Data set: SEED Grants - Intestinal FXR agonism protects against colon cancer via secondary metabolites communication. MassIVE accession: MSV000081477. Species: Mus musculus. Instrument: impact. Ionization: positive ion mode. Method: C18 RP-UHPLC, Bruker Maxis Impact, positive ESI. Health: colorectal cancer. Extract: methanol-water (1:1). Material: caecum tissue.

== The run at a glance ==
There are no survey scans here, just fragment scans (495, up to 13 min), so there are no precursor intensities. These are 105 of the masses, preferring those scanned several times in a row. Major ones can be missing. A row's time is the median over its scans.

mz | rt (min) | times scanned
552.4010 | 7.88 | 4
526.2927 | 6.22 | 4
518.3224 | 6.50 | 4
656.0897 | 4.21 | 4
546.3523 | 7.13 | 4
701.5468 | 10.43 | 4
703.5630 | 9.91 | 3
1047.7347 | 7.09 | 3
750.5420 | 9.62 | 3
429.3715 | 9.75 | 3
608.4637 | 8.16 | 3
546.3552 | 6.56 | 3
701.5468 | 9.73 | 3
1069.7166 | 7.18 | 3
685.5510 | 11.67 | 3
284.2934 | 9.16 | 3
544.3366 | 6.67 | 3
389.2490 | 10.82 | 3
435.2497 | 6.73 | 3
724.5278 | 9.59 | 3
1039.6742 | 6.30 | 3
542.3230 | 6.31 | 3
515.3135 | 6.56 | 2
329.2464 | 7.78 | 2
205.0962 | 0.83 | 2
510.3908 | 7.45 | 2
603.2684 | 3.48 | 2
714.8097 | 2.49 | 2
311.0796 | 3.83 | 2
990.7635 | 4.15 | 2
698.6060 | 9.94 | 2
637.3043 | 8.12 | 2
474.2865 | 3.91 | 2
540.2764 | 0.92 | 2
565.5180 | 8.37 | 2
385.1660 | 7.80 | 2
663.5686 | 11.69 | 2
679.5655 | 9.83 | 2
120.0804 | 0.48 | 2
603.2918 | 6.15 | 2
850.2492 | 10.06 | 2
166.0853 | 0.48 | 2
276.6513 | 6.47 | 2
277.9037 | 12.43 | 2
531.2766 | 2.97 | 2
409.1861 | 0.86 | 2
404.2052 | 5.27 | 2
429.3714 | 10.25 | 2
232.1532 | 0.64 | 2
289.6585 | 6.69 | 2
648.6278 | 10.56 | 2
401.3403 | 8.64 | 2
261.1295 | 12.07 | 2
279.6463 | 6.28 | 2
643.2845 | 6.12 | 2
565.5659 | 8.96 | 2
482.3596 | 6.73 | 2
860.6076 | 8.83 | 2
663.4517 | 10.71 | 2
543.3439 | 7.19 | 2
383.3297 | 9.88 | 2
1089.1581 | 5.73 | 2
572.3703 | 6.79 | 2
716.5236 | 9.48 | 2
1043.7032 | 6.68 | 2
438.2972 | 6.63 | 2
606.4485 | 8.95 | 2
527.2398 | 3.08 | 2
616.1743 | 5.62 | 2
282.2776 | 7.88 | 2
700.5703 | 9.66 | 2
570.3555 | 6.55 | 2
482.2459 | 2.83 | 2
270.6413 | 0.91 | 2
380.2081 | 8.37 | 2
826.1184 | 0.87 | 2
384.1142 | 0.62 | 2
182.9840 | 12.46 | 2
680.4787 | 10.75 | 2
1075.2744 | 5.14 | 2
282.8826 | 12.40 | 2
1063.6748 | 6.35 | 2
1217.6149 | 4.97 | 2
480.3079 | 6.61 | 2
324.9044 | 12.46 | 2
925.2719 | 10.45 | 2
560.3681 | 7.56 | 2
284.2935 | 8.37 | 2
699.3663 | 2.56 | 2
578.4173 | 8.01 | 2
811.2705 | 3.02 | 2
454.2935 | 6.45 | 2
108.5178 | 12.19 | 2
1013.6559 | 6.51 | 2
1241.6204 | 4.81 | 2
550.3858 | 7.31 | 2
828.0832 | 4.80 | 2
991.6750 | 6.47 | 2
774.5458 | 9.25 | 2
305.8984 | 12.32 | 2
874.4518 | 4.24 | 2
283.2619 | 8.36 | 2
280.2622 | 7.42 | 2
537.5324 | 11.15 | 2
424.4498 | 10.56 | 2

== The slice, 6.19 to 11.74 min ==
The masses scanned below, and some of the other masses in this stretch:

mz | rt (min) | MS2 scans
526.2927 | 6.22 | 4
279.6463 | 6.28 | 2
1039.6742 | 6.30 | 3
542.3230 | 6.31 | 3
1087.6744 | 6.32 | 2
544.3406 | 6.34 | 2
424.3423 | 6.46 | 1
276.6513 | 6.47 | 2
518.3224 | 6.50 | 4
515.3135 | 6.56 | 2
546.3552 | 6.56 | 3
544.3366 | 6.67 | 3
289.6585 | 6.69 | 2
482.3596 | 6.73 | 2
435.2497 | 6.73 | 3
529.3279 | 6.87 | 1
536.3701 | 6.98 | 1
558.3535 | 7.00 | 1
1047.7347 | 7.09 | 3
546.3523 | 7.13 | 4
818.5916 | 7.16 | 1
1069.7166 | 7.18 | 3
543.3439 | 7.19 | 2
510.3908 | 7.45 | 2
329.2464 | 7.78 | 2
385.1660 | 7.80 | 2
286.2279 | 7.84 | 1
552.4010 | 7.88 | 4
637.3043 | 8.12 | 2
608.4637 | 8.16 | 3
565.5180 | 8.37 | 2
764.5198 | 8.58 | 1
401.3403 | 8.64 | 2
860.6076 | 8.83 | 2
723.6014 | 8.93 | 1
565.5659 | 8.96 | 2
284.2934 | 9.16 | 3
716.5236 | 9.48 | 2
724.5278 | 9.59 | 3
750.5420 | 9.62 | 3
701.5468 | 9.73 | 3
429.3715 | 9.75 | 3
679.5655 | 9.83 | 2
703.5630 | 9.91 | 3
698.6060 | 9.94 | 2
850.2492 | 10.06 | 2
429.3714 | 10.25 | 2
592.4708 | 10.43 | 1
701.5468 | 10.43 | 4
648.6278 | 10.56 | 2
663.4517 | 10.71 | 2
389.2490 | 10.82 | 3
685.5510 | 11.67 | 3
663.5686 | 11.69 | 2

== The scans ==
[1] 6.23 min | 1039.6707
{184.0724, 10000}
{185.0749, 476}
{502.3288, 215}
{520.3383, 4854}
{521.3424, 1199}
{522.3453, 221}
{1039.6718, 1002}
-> Best ion formula, uncertain: C52H101N2O14P2+. Estimated probability 0.78.
Assigned peaks:
- 1039.6718 = C52H101N2O14P2+ (precursor)
- 184.0724 = C5H15NO4P+

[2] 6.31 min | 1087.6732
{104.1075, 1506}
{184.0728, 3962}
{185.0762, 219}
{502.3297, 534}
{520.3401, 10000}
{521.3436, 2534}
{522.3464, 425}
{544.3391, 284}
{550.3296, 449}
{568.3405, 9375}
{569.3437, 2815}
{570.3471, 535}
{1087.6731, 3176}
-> Composition C56H101N2O14P2+; not identified further. A better scan would help confirm this. Some main peaks are unassigned, so the spectrum may be mixed.

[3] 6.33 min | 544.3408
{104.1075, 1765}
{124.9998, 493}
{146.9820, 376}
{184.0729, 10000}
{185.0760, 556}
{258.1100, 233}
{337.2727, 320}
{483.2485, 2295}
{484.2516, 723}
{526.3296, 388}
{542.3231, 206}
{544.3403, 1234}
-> Likely the lipid LPC 20:4 (C28H50NO7P, [M+H]+). Estimated probability 0.73.
Assigned peaks:
- 544.3403 = C28H51NO7P+ (precursor)
- 184.0729 = C5H15NO4P+
- 124.9998 = C2H6O4P+
- 104.1075 = C5H14NO+

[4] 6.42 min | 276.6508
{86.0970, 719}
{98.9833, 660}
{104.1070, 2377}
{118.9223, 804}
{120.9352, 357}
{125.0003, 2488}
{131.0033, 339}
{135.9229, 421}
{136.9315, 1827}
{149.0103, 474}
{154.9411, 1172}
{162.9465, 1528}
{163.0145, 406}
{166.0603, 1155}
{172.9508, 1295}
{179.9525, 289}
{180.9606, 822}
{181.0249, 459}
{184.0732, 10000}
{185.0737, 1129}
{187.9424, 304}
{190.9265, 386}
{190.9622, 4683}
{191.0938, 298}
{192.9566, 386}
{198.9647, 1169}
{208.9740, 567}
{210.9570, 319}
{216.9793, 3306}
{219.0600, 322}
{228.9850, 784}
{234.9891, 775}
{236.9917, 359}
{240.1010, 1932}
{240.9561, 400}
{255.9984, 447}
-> No confident match or formula.

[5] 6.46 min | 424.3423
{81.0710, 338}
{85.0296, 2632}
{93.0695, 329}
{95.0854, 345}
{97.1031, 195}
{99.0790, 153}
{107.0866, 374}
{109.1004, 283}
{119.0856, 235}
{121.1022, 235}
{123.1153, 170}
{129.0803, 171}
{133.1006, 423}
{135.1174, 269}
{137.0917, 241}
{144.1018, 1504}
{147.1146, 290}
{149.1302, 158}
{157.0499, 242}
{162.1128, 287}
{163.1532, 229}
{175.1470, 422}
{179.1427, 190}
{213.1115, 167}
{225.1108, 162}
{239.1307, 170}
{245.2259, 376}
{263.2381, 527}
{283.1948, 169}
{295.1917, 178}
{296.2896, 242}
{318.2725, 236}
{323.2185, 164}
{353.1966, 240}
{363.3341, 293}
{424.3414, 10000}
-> Best ion formula, uncertain: C25H46NO4+. A better scan would help confirm this.

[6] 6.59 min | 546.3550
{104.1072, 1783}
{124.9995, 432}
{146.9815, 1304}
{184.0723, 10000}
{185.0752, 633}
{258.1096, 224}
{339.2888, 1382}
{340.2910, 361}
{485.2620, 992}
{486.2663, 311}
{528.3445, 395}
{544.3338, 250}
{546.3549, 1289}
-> Likely the lipid LPC 20:3 (C28H52NO7P, [M+H]+). Estimated probability 0.72.
Assigned peaks:
- 546.3549 = C28H53NO7P+ (precursor)
- 339.2888 = C21H39O3+
- 184.0723 = C5H15NO4P+
- 124.9995 = C2H6O4P+
- 104.1072 = C5H14NO+

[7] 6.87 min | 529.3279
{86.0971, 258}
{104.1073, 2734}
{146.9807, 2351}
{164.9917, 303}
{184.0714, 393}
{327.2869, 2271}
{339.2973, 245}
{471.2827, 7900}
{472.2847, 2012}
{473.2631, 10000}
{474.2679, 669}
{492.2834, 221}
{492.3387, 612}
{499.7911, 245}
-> Losses from the precursor: C4H8 to 473.2631. Fragments with one fitting formula: 104.1073 C5H14NO+. Commonly read as 104.1073 (choline), though other structures fit.

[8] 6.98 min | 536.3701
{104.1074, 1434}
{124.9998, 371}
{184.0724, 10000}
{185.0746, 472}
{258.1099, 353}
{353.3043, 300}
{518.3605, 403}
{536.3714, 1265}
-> Lipid: LPC 19:1 (C27H54NO7P, [M+H]+). The chain is known only by its carbons and double bonds.
Assigned peaks:
- 536.3714 = C27H55NO7P+ (precursor)
- 518.3605 = C27H53NO6P+ (loss of H2O)
- 184.0724 = C5H15NO4P+
- 104.1074 = C5H14NO+

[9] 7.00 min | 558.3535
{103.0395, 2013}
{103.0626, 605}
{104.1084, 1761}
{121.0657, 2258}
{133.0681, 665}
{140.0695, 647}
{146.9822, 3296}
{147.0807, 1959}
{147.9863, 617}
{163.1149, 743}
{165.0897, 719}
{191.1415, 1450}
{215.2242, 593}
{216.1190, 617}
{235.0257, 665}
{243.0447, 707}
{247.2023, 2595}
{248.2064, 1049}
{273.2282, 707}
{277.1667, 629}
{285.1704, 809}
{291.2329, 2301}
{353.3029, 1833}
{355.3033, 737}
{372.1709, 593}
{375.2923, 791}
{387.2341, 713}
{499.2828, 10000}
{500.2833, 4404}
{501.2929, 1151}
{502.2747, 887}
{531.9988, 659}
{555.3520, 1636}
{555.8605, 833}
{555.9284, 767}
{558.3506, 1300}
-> Comes out with scan 8, and together they fit one molecule, C27H54NO7P, as [M+H]+ there and [M+Na]+ here. The ion is then C27H54NNaO7P+.
Assigned peaks:
- 558.3506 = C27H54NNaO7P+ (precursor)
- 501.2929 = C24H47NaO7P+ (loss of C3H7N)
- 291.2329 = C19H31O2+
- 247.2023 = C15H28NaO+
- 216.1190 = C8H19NNaO4+
- 191.1415 = C13H19O+
- 165.0897 = C10H13O2+
- 147.0807 = C10H11O+
- 146.9822 = C2H5NaO4P+
- 140.0695 = C7H10NO2+
- 103.0395 = C4H7O3+

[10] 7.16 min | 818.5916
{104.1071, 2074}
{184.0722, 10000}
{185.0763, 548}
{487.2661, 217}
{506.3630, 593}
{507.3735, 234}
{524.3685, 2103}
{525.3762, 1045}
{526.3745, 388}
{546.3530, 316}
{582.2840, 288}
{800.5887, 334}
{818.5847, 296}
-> Likely the lipid PC 36:2;O2 (C44H84NO10P, [M+H]+). Estimated probability 0.76.
Assigned peaks:
- 818.5847 = C44H85NO10P+ (precursor)
- 525.3762 = C30H53O7+
- 524.3685 = C26H55NO7P+
- 184.0722 = C5H15NO4P+
- 104.1071 = C5H14NO+

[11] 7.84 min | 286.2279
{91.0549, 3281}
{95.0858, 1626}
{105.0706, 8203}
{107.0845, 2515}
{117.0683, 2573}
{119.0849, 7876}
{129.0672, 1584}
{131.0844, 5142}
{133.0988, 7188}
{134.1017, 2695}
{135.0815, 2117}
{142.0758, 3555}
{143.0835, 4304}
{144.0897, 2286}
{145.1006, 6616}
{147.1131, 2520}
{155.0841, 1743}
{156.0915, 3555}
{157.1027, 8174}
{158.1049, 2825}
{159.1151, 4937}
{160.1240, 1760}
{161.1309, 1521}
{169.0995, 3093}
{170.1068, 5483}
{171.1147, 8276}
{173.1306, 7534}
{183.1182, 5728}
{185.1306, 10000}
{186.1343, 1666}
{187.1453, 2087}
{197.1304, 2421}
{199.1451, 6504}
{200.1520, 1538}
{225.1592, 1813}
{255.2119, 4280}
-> Fragments with one fitting formula: 145.1006 C11H13+, 131.0844 C10H11+, 119.0849 C9H11+, 107.0845 C8H11+, 105.0706 C8H9+, 95.0858 C7H11+, 91.0549 C7H7+. Commonly read as 91.0549 (benzyl or tropylium), though other structures fit.

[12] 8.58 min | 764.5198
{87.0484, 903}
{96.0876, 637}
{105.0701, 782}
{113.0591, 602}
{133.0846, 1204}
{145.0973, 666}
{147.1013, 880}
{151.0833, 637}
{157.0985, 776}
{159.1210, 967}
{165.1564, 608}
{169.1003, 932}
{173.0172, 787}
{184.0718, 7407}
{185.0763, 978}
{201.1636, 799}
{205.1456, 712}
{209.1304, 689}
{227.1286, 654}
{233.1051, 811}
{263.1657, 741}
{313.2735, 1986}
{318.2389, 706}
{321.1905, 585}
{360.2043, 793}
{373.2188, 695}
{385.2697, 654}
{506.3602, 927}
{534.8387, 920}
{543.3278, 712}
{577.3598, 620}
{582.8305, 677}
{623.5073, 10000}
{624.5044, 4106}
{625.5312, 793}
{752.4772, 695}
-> Composition C43H75NO8P+; not identified further. Estimated probability 0.98.
Assigned peaks:
- 506.3602 = C26H53NO6P+
- 385.2697 = C18H42O6P+
- 313.2735 = C19H37O3+
- 227.1286 = C12H19O4+
- 209.1304 = C9H22O3P+
- 201.1636 = C15H21+
- 184.0718 = C5H15NO4P+
- 169.1003 = C13H13+
- 147.1013 = C7H15O3+
- 113.0591 = C6H9O2+
- 105.0701 = C8H9+

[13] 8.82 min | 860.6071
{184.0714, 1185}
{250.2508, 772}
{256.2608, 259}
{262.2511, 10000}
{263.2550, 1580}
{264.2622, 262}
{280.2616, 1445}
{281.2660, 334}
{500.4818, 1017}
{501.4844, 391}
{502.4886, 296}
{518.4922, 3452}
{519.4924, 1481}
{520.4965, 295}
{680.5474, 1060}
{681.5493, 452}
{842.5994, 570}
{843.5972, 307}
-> A weak lead: Hex2Cer 34:2;O2, C46H85NO13, [M+H]+. Estimated probability 0.76.
Assigned peaks:
- 842.5994 = C46H84NO12+ (loss of H2O)
- 680.5474 = C40H74NO7+ (loss of C6H12O6)
- 518.4922 = C34H64NO2+
- 500.4818 = C34H62NO+
- 280.2616 = C18H34NO+
- 262.2511 = C18H32N+
- 250.2508 = C17H32N+

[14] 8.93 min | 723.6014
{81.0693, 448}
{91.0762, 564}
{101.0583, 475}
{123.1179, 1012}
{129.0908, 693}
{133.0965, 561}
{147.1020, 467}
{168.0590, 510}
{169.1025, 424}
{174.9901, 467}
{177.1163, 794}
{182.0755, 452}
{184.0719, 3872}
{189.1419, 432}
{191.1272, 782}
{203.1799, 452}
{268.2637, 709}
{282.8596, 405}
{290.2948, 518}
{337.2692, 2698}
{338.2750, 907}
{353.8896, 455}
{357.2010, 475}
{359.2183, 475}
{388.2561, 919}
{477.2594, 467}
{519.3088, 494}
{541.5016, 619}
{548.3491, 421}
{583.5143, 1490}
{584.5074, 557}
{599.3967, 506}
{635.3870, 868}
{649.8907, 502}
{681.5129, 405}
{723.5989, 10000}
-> Fragments with one fitting formula: 147.1020 C7H15O3+, 133.0965 C5H13N2O2+, 81.0693 C6H9+.

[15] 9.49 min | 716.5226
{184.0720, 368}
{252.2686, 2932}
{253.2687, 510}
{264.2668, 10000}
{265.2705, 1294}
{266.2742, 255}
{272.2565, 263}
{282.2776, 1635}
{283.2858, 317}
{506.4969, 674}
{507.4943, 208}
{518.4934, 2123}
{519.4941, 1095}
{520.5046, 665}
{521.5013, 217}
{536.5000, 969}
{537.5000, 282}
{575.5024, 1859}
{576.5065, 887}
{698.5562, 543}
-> Ion C39H75NO8P+, likely [M+H]+ of C39H74NO8P; structure open. A better scan would help confirm this. Estimated probability 0.90.
Assigned peaks:
- 575.5024 = C37H67O4+ (loss of C2H8NO4P)
- 536.5000 = C34H66NO3+ (loss of C5H9O5P)
- 520.5046 = C34H66NO2+ (loss of C5H9O6P)
- 519.4941 = C38H63+
- 518.4934 = C34H64NO2+ (loss of C5H11O6P)
- 282.2776 = C18H36NO+
- 264.2668 = C18H34N+
- 252.2686 = C17H34N+

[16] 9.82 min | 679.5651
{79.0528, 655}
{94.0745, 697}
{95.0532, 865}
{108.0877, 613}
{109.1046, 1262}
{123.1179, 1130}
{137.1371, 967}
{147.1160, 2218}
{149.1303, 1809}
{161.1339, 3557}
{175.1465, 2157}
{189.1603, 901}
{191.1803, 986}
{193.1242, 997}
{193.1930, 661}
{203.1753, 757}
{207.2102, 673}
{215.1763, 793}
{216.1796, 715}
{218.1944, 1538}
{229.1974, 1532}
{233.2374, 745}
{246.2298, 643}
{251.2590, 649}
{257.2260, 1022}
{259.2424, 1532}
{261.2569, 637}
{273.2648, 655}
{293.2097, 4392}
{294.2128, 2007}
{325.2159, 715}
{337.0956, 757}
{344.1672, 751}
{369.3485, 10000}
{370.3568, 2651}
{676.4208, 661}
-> Best ion formula, uncertain: C45H75O4+. Estimated probability 0.78.
Assigned peaks:
- 370.3568 = C27H46+•
- 369.3485 = C27H45+
- 325.2159 = C22H29O2+
- 293.2097 = C18H29O3+
- 261.2569 = C19H33+
- 259.2424 = C19H31+
- 257.2260 = C19H29+
- 207.2102 = C15H27+
- 147.1160 = C11H15+

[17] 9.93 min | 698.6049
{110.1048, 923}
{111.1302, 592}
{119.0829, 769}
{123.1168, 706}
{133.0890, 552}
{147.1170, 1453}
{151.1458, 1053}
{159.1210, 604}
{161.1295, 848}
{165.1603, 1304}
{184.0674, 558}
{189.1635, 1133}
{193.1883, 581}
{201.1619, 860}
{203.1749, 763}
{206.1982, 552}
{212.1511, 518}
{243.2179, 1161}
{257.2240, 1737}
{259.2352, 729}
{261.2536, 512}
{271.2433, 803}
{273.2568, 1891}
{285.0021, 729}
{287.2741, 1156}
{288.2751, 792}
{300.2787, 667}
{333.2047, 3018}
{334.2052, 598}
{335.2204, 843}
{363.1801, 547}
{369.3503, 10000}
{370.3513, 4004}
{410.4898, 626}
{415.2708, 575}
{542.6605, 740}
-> A weak lead: CE 18:2;O2, C45H76O4, [M+NH4]+. Estimated probability 0.59.
Assigned peaks:
- 369.3503 = C27H45+
- 335.2204 = C20H31O4+
- 333.2047 = C20H29O4+
- 287.2741 = C21H35+
- 273.2568 = C20H33+
- 189.1635 = C14H21+
- 147.1170 = C11H15+
- 123.1168 = C9H15+

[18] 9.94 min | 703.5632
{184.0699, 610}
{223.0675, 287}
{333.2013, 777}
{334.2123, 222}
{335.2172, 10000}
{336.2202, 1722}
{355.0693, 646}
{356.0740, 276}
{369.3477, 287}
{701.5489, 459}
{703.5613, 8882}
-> Elutes with scan 17, and the two masses fit one molecule, C45H76O4, as [M+NH4]+ there and [M+Na]+ here. The ion is then C45H76NaO4+.
Assigned peaks:
- 703.5613 = C45H76NaO4+ (precursor)
- 335.2172 = C18H32NaO4+
- 333.2013 = C18H30NaO4+

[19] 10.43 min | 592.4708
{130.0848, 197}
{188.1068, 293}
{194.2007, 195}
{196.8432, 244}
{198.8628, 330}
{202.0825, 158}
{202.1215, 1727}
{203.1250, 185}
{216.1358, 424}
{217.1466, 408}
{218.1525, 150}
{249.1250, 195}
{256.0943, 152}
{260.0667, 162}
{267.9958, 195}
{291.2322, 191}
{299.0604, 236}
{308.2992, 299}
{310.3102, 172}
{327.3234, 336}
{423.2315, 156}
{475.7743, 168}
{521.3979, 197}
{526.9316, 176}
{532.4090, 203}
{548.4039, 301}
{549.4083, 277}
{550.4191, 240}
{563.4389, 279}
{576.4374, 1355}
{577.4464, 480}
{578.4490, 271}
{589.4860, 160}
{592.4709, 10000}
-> Ranked ion formulas (unconfirmed): C32H67NO6P+ 0.13.

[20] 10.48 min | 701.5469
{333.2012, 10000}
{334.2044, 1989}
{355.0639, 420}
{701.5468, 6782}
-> Ion C45H74NaO4+, likely [M+Na]+ of C45H74O4; structure open. A better scan would help confirm this. Estimated probability 0.74.
Assigned peaks:
- 701.5468 = C45H74NaO4+ (precursor)
- 333.2012 = C18H30NaO4+

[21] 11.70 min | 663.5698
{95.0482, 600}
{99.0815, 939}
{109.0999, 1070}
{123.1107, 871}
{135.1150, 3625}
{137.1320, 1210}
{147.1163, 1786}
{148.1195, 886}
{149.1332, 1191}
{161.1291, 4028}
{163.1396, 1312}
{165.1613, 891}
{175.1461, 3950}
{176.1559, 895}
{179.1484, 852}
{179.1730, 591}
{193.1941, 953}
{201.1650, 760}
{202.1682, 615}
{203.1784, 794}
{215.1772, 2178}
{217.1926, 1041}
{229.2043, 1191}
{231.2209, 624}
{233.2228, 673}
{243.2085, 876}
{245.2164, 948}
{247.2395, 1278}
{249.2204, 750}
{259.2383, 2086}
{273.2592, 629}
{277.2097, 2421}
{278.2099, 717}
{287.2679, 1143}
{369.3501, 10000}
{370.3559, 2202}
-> [M+H]+ of C45H74O3; a weak lead is CCCCc1cc(C)c(CCCCCCCCC(=O)OC2CCC3(C)C(=CCC4C3CCC3(C)C(C(C)CCCC(C)C)CCC43)C2)o1 or something close to it. Some main peaks are unassigned, so the spectrum may be mixed.

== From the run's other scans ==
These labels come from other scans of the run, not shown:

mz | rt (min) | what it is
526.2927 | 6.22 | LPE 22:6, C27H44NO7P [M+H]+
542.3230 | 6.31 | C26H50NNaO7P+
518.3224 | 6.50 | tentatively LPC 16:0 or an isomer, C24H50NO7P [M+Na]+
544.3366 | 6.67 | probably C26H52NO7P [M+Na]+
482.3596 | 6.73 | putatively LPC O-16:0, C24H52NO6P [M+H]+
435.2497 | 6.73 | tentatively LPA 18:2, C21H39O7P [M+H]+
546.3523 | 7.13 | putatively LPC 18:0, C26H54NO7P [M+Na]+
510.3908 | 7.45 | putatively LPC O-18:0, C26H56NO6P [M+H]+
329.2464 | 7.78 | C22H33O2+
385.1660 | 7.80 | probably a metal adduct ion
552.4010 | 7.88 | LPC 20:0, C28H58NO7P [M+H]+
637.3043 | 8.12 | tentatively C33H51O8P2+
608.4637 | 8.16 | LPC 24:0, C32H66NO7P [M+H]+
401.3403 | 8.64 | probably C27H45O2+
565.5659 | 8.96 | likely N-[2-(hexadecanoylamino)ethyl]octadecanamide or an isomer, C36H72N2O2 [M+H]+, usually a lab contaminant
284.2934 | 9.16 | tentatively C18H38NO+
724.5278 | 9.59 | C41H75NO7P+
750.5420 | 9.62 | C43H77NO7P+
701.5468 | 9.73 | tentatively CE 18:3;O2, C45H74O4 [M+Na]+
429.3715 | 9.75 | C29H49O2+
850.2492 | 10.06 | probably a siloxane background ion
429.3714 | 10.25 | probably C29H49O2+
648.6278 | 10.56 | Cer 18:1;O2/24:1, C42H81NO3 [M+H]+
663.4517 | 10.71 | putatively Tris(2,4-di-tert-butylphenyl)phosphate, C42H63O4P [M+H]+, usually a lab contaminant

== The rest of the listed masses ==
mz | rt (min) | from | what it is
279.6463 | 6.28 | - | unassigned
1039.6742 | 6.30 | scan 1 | tentatively C52H101N2O14P2+
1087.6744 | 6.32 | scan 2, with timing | probably [2M+H]+ of the molecule that gives 544.3406 (likely LPC 20:4)
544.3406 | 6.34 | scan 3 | likely LPC 20:4, C28H50NO7P [M+H]+
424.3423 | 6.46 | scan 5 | tentatively C25H46NO4+
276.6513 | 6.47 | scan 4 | unassigned
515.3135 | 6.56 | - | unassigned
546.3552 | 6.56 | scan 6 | likely LPC 20:3, C28H52NO7P [M+H]+
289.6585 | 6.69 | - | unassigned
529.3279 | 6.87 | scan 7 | unassigned
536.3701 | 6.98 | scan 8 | LPC 19:1, C27H54NO7P [M+H]+
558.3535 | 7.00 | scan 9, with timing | probably [M+Na]+ of the molecule that gives 536.3701 (LPC 19:1)
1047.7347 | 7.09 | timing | probably [2M+H]+ of the molecule that gives 546.3523 (putatively LPC 18:0)
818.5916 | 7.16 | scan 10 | likely PC 36:2;O2, C44H84NO10P [M+H]+
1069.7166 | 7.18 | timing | probably [2M+Na]+ of the molecule that gives 546.3523 (putatively LPC 18:0)
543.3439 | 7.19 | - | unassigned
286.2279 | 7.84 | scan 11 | unassigned
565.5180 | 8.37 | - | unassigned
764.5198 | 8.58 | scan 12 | C43H75NO8P+
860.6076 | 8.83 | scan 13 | tentatively Hex2Cer 34:2;O2, C46H85NO13 [M+H]+
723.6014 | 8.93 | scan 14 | unassigned
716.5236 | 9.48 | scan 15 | probably C39H74NO8P [M+H]+
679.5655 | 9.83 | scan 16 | tentatively C45H75O4+
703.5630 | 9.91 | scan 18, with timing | probably [M+Na]+ of the molecule that gives 698.6060 (tentatively CE 18:2;O2)
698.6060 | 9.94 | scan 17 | tentatively CE 18:2;O2, C45H76O4 [M+NH4]+
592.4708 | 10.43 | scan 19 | unassigned
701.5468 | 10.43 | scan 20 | probably C45H74O4 [M+Na]+
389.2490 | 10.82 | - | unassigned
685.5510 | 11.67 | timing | probably [M+Na]+ of the molecule that gives 663.5686 (C45H74O3)
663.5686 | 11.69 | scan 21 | tentatively CCCCc1cc(C)c(CCCCCCCCC(=O)OC2CCC3(C)C(=CCC4C3CCC3(C)C(C(C)CCCC(C)C)CCC43)C2)o1 or an isomer, C45H74O3 [M+H]+ (the spectrum may be mixed)

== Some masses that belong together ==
- At 6.34 min, 2 masses probably come from one molecule, likely LPC 20:4 (C28H50NO7P): 544.3406 [M+H]+ and 1087.6744 [2M+H]+.
- At 6.98 min, 2 masses probably come from one molecule, LPC 19:1 (C27H54NO7P): 536.3701 [M+H]+ and 558.3535 [M+Na]+.
- At 7.13 min, 3 masses probably come from one molecule, putatively LPC 18:0 (C26H54NO7P): 546.3523 [M+Na]+, 1047.7347 [2M+H]+ and 1069.7166 [2M+Na]+.
- At 9.94 min, 2 masses probably come from one molecule, tentatively CE 18:2;O2 (C45H76O4): 698.6060 [M+NH4]+ and 703.5630 [M+Na]+.
- At 11.69 min, 2 masses probably come from one molecule, tentatively CCCCc1cc(C)c(CCCCCCCCC(=O)OC2CCC3(C)C(=CCC4C3CCC3(C)C(C(C)CCCC(C)C)CCC43)C2)o1 or an isomer (C45H74O3): 663.5686 [M+H]+ and 685.5510 [M+Na]+.